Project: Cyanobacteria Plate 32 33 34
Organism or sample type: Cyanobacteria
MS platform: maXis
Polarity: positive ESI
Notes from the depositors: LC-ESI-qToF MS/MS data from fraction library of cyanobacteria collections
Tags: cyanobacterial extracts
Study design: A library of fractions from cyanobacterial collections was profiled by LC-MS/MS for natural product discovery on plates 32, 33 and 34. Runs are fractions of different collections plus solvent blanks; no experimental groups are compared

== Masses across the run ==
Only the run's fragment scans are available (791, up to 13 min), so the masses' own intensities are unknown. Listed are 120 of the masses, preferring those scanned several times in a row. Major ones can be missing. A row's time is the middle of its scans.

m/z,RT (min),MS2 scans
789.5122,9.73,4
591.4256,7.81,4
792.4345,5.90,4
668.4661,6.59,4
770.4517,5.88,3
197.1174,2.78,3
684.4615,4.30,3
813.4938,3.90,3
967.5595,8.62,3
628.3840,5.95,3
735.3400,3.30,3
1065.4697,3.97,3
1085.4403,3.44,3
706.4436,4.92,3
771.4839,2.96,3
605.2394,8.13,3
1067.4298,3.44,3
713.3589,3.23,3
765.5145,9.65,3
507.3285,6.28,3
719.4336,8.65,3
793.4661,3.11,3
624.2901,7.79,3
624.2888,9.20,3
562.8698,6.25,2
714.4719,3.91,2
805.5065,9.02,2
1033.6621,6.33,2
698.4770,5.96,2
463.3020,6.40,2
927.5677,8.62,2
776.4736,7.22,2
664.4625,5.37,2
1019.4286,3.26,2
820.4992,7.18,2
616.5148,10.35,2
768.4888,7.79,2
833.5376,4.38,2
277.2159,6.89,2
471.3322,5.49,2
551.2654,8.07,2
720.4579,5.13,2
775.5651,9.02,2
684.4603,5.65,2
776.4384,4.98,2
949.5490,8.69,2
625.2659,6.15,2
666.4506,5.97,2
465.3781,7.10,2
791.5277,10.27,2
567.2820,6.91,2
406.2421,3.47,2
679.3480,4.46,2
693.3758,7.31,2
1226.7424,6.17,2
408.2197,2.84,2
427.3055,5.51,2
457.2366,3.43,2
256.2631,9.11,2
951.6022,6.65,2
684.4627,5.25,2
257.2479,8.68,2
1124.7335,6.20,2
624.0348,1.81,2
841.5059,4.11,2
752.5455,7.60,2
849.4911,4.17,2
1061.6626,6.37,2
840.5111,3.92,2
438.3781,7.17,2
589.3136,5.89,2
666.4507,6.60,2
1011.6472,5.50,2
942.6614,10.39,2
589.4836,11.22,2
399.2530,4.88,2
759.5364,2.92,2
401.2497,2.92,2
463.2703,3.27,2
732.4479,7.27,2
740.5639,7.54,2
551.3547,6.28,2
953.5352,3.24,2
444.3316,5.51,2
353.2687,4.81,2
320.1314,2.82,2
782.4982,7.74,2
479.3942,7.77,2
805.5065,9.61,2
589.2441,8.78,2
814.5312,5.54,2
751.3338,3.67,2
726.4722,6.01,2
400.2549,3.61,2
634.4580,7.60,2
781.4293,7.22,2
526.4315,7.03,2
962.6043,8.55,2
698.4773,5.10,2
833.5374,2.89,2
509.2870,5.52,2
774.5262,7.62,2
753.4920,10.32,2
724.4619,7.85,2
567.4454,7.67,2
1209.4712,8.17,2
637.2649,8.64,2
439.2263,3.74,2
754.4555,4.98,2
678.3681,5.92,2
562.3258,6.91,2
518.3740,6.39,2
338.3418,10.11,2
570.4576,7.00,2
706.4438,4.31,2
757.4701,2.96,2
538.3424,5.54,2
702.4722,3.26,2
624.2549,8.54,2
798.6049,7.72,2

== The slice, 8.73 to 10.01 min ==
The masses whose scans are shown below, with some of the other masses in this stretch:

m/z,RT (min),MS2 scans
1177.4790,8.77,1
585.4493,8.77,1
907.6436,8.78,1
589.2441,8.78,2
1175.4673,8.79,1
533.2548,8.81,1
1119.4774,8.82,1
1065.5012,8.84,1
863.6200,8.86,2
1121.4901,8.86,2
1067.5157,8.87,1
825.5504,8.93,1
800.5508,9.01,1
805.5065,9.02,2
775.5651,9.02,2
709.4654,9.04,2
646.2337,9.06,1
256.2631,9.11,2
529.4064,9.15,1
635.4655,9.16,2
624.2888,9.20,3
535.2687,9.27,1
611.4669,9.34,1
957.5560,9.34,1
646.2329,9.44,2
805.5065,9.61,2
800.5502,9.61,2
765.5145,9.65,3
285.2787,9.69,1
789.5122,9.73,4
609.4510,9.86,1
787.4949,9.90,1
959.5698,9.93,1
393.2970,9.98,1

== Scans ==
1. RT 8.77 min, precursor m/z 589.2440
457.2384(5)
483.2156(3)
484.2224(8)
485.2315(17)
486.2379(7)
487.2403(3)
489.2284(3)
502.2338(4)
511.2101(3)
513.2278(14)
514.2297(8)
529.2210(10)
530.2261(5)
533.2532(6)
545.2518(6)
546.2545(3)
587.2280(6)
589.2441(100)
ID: C35H33N4O5+; most likely C35H32N4O5 as [M+H]+. No structure assigned. A better scan would help confirm this.
Ranked candidates for C35H32N4O5 [M+H]+:
- C=Cc1c(C)c2cc3nc(c4c5[nH]c(cc6nc(cc1[nH]2)C(C)=C6CC)c(C)c5C(=O)C4C(=O)OC)C(C=CC(=O)O)=C3C 31%
- none of these 69%
Fragment ions:
- 484.2224 C29H30N3O4+
- 489.2284 C31H29N4O2+
- 513.2278 C33H29N4O2+ (C2H4O3 lost)
- 529.2210 C33H29N4O3+ (C2H4O2 lost)
- 533.2532 C33H33N4O3+ (C2O2 lost)
- 545.2518 C34H33N4O3+ (CO2 lost)
- 589.2441 precursor

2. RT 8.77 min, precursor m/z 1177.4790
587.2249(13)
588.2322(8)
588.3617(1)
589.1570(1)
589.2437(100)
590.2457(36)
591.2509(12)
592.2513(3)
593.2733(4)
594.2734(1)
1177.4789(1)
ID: Elutes with scan 1, and the two masses fit one molecule, C35H32N4O5, as [M+H]+ there and [2M+H]+ here. That would make the ion C70H65N8O10+.

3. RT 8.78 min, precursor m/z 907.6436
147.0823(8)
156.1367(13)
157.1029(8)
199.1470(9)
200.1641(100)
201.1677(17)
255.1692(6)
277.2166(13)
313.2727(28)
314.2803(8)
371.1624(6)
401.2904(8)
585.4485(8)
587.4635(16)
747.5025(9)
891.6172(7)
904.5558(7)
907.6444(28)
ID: Best ion formula, uncertain: C52H92O10P+. Much of the strong signal is not assigned to this ion.

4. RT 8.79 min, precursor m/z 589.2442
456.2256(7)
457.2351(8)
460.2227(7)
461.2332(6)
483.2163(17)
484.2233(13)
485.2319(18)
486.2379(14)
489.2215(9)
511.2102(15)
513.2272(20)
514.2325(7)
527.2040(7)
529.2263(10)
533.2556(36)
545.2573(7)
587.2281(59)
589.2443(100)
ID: C35H33N4O5+; most likely C35H32N4O5 as [M+H]+. No structure assigned.

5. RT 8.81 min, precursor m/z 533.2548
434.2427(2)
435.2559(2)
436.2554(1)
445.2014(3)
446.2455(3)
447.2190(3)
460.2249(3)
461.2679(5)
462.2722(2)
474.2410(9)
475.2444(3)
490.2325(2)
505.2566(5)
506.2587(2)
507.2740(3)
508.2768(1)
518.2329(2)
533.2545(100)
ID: Best ion formula, uncertain: C33H33N4O3+. A better scan would help confirm this.

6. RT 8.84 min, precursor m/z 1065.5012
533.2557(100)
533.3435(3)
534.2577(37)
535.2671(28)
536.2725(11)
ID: Best ion formula, uncertain: C66H65N8O6+. Another ion of the same compound would help confirm this. Much of the strong signal is not assigned to this ion.

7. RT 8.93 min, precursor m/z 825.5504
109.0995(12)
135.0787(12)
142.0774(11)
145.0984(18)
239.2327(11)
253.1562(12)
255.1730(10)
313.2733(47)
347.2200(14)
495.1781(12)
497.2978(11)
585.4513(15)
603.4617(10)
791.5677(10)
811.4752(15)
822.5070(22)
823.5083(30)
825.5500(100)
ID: A weak lead: PI 33:0, C42H81O13P, [M+H]+.

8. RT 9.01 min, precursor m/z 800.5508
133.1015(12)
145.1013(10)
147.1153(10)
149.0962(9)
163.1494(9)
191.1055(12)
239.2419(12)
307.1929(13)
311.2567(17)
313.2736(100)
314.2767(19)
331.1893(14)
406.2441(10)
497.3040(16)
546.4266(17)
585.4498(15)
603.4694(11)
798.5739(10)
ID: Small ions: 145.1013 C11H13+, 133.1015 C10H13+. Formula: undetermined. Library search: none.

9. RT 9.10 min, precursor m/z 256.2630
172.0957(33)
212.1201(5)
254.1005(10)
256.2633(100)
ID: Best ion formula, uncertain: C16H34NO+.

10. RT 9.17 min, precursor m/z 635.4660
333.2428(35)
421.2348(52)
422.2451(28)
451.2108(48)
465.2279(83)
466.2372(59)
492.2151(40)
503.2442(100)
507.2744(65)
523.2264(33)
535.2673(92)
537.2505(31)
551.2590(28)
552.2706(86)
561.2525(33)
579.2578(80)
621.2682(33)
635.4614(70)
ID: Formula: undetermined. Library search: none.

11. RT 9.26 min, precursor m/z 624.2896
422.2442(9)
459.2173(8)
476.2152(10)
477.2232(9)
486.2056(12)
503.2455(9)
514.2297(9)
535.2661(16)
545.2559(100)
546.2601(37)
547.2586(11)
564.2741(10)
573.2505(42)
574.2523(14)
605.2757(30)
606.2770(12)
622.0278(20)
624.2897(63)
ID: Best formula C32H36F3N7O3 as [M+H]+; not identified further.
Fragment ions:
- 503.2455 C29H32FN4O3+
- 564.2741 C31H36F2N5O3+ (CHFN2 lost)
- 573.2505 C32H33F2N5O3+•
- 605.2757 C32H34F3N7O2+•
- 624.2897 precursor

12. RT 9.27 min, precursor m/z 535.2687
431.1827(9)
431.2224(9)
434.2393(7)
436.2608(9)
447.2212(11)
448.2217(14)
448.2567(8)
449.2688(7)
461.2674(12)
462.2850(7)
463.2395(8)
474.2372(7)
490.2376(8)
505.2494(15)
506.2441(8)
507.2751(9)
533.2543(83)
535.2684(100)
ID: Mass differences fit CO to 507.2751, C2H2O3 to 461.2674. Formula: undetermined. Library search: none.

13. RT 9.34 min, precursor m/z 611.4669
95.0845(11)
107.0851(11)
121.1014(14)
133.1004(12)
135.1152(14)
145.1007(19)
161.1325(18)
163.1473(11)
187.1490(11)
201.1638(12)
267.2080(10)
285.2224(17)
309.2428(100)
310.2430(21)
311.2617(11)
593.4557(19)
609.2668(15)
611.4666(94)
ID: Best ion formula, uncertain: C39H63O5+.
Fragment ions:
- 95.0845 C7H11+
- 107.0851 C8H11+
- 121.1014 C9H13+
- 133.1004 C10H13+
- 145.1007 C11H13+
- 161.1325 C12H17+
- 163.1473 C12H19+
- 187.1490 C14H19+
- 201.1638 C15H21+
- 285.2224 C20H29O+
- 309.2428 C19H33O3+
- 593.4557 C39H61O4+ (H2O lost)
- 611.4666 precursor

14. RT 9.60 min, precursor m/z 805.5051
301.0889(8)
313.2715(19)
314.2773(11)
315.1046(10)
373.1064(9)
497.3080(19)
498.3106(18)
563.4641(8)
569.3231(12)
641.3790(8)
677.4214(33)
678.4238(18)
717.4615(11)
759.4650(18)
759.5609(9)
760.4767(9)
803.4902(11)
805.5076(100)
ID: C43H74NaO12+; most likely C43H74O12 as [M+Na]+. No structure assigned.
Fragment ions:
- 301.0889 C11H18NaO8+
- 313.2715 C19H37O3+
- 315.1046 C12H20NaO8+
- 717.4615 C41H65O10+
- 759.4650 C41H68NaO11+ (C2H6O lost)
- 760.4767 C41H69NaO11+•
- 805.5076 precursor

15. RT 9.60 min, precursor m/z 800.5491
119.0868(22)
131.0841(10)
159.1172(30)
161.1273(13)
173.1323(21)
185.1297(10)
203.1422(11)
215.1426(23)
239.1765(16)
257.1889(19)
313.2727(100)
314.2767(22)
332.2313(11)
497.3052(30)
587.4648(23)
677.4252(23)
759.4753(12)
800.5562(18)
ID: Appears at about the same time as scan 14, and the two masses fit one molecule, C43H74O12, as [M+Na]+ there and [M+NH4]+ here. That would make the ion C43H78NO12+.
Fragment ions:
- 159.1172 C12H15+
- 173.1323 C13H17+
- 203.1422 C14H19O+
- 215.1426 C15H19O+
- 257.1889 C18H25O+
- 313.2727 C19H37O3+
- 587.4648 C37H63O5+
- 800.5562 precursor

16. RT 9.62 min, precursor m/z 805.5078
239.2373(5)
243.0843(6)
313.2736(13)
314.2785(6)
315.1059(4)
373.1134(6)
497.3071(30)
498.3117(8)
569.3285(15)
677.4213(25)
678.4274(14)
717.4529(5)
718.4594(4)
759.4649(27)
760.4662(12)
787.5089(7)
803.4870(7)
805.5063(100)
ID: C43H74NaO12+; most likely C43H74O12 as [M+Na]+. No structure assigned.
Fragment ions:
- 239.2373 C16H31O+
- 243.0843 C9H16NaO6+
- 313.2736 C19H37O3+
- 373.1134 C16H21O10+
- 497.3071 C25H46NaO8+
- 678.4274 C36H63NaO10+•
- 718.4594 C39H67NaO10+•
- 759.4649 C41H68NaO11+ (C2H6O lost)
- 805.5063 precursor

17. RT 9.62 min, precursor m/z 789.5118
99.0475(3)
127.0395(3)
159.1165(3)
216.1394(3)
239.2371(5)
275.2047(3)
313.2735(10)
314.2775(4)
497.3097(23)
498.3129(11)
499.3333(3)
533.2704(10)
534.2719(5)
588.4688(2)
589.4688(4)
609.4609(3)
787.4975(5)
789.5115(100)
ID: Small ions: 159.1165 C12H15+, 127.0395 C6H7O3+. Formula: undetermined. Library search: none.

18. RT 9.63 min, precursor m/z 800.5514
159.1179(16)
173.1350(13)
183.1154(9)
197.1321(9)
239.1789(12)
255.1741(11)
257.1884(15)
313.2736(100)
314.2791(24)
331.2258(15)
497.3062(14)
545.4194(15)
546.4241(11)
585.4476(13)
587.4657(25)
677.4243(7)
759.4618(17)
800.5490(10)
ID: Appears at about the same time as scan 14, and the two masses fit one molecule, C43H74O12, as [M+Na]+ there and [M+NH4]+ here. The ion is then C43H78NO12+.
Fragment ions:
- 197.1321 C15H17+
- 239.1789 C18H23+
- 255.1741 C18H23O+
- 257.1884 C18H25O+
- 313.2736 C19H37O3+
- 331.2258 C21H31O3+
- 545.4194 C34H57O5+
- 546.4241 C34H58O5+•
- 587.4657 C37H63O5+
- 800.5490 precursor

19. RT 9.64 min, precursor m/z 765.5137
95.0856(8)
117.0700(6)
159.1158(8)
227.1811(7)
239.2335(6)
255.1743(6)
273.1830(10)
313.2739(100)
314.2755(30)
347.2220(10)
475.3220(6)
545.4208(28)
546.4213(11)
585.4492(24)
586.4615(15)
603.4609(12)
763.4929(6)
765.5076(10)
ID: Best ion formula, uncertain: C43H73O11+.
Fragment ions:
- 95.0856 C7H11+
- 117.0700 C9H9+
- 159.1158 C12H15+
- 255.1743 C18H23O+
- 273.1830 C18H25O2+
- 313.2739 C19H37O3+
- 347.2220 C21H31O4+
- 545.4208 C34H57O5+
- 585.4492 C37H61O5+
- 586.4615 C37H62O5+•
- 603.4609 C37H63O6+
- 765.5076 precursor

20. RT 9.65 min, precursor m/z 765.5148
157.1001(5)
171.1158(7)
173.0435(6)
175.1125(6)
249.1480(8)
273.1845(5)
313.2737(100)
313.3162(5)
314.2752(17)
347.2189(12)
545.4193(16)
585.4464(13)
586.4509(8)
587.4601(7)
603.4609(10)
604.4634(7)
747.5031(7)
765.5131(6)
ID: Best ion formula, uncertain: C43H73O11+.
Fragment ions:
- 157.1001 C12H13+
- 171.1158 C13H15+
- 173.0435 C7H9O5+
- 175.1125 C12H15O+
- 249.1480 C15H21O3+
- 273.1845 C18H25O2+
- 313.2737 C19H37O3+
- 545.4193 C34H57O5+
- 603.4609 C37H63O6+
- 747.5031 C43H71O10+ (H2O lost)
- 765.5131 precursor

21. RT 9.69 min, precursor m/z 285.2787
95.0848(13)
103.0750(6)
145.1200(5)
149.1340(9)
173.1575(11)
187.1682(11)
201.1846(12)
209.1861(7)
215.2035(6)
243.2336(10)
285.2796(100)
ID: C18H37O2+; most likely C18H36O2 as [M+H]+. No structure assigned.

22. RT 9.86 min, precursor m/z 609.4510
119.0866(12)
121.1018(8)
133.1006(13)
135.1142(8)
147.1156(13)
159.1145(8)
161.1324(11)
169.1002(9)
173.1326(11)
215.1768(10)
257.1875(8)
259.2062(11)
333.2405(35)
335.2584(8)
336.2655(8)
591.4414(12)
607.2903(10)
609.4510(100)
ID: Best ion formula, uncertain: C39H61O5+.
Fragment ions:
- 119.0866 C9H11+
- 121.1018 C9H13+
- 133.1006 C10H13+
- 147.1156 C11H15+
- 161.1324 C12H17+
- 169.1002 C13H13+
- 173.1326 C13H17+
- 259.2062 C18H27O+
- 333.2405 C21H33O3+
- 335.2584 C21H35O3+
- 336.2655 C21H36O3+•
- 591.4414 C39H59O4+ (H2O lost)
- 609.4510 precursor

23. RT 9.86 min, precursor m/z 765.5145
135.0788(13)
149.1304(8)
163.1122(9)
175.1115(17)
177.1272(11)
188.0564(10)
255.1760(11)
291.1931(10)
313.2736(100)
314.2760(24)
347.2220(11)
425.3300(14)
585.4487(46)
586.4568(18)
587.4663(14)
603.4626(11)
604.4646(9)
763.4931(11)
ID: Best ion formula, uncertain: C43H73O11+.
Fragment ions:
- 163.1122 C11H15O+
- 175.1115 C12H15O+
- 177.1272 C12H17O+
- 313.2736 C19H37O3+
- 347.2220 C21H31O4+
- 585.4487 C37H61O5+
- 586.4568 C37H62O5+•
- 587.4663 C37H63O5+
- 603.4626 C37H63O6+

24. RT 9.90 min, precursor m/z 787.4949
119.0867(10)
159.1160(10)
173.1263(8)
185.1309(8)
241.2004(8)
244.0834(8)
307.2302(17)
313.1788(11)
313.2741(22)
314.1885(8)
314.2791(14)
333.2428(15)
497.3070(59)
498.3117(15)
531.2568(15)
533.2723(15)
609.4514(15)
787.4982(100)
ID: Best ion formula, uncertain: C43H72NaO11+. Another ion of the same compound would help confirm this.
Fragment ions:
- 159.1160 C12H15+
- 313.2741 C19H37O3+
- 314.1885 C20H26O3+•
- 333.2428 C21H33O3+
- 497.3070 C25H46NaO8+
- 531.2568 C27H40NaO9+
- 787.4982 precursor

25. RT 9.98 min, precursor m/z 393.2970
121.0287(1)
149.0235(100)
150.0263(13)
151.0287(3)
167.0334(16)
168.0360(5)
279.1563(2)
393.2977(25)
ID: C22H42NaO4+; most likely C22H42O4 as [M+Na]+. No structure assigned.

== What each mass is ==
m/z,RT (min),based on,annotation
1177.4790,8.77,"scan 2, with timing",probably [2M+H]+ of the molecule that gives 589.2441 (C35H32N4O5)
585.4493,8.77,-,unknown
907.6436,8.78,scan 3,tentatively C52H92O10P+ (the spectrum may be mixed)
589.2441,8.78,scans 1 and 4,probably C35H32N4O5 [M+H]+
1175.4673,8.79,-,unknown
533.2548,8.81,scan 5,tentatively C33H33N4O3+
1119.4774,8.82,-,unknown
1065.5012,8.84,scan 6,tentatively C66H65N8O6+ (the spectrum may be mixed)
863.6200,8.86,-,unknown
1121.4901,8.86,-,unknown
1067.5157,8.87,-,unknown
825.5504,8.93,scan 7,"tentatively PI 33:0, C42H81O13P [M+H]+"
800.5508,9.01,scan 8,unknown
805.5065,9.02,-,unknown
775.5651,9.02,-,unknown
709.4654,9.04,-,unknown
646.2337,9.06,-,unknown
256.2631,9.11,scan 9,tentatively C16H34NO+
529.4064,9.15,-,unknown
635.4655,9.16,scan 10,unknown
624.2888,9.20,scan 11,probably C32H36F3N7O3 [M+H]+
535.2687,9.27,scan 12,unknown
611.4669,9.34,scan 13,tentatively C39H63O5+
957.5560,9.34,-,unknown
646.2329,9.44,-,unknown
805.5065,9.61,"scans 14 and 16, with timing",probably [M+Na]+ of the molecule that gives 800.5502 (C43H74O12)
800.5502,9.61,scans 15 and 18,probably C43H74O12 [M+NH4]+
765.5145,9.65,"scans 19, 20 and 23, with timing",probably [M+H-H2O]+ of the molecule that gives 800.5502 (C43H74O12)
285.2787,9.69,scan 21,probably C18H36O2 [M+H]+
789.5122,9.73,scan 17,unknown
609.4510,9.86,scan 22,tentatively C39H61O5+
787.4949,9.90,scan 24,tentatively C43H72NaO11+
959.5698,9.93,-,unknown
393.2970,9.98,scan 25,probably C22H42O4 [M+Na]+

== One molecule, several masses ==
- At 8.78 min, 2 masses probably come from one molecule, C35H32N4O5: 589.2441 [M+H]+ and 1177.4790 [2M+H]+.
- At 9.61 min, 3 masses probably come from one molecule, C43H74O12: 800.5502 [M+NH4]+, 805.5065 [M+Na]+ and 765.5145 [M+H-H2O]+.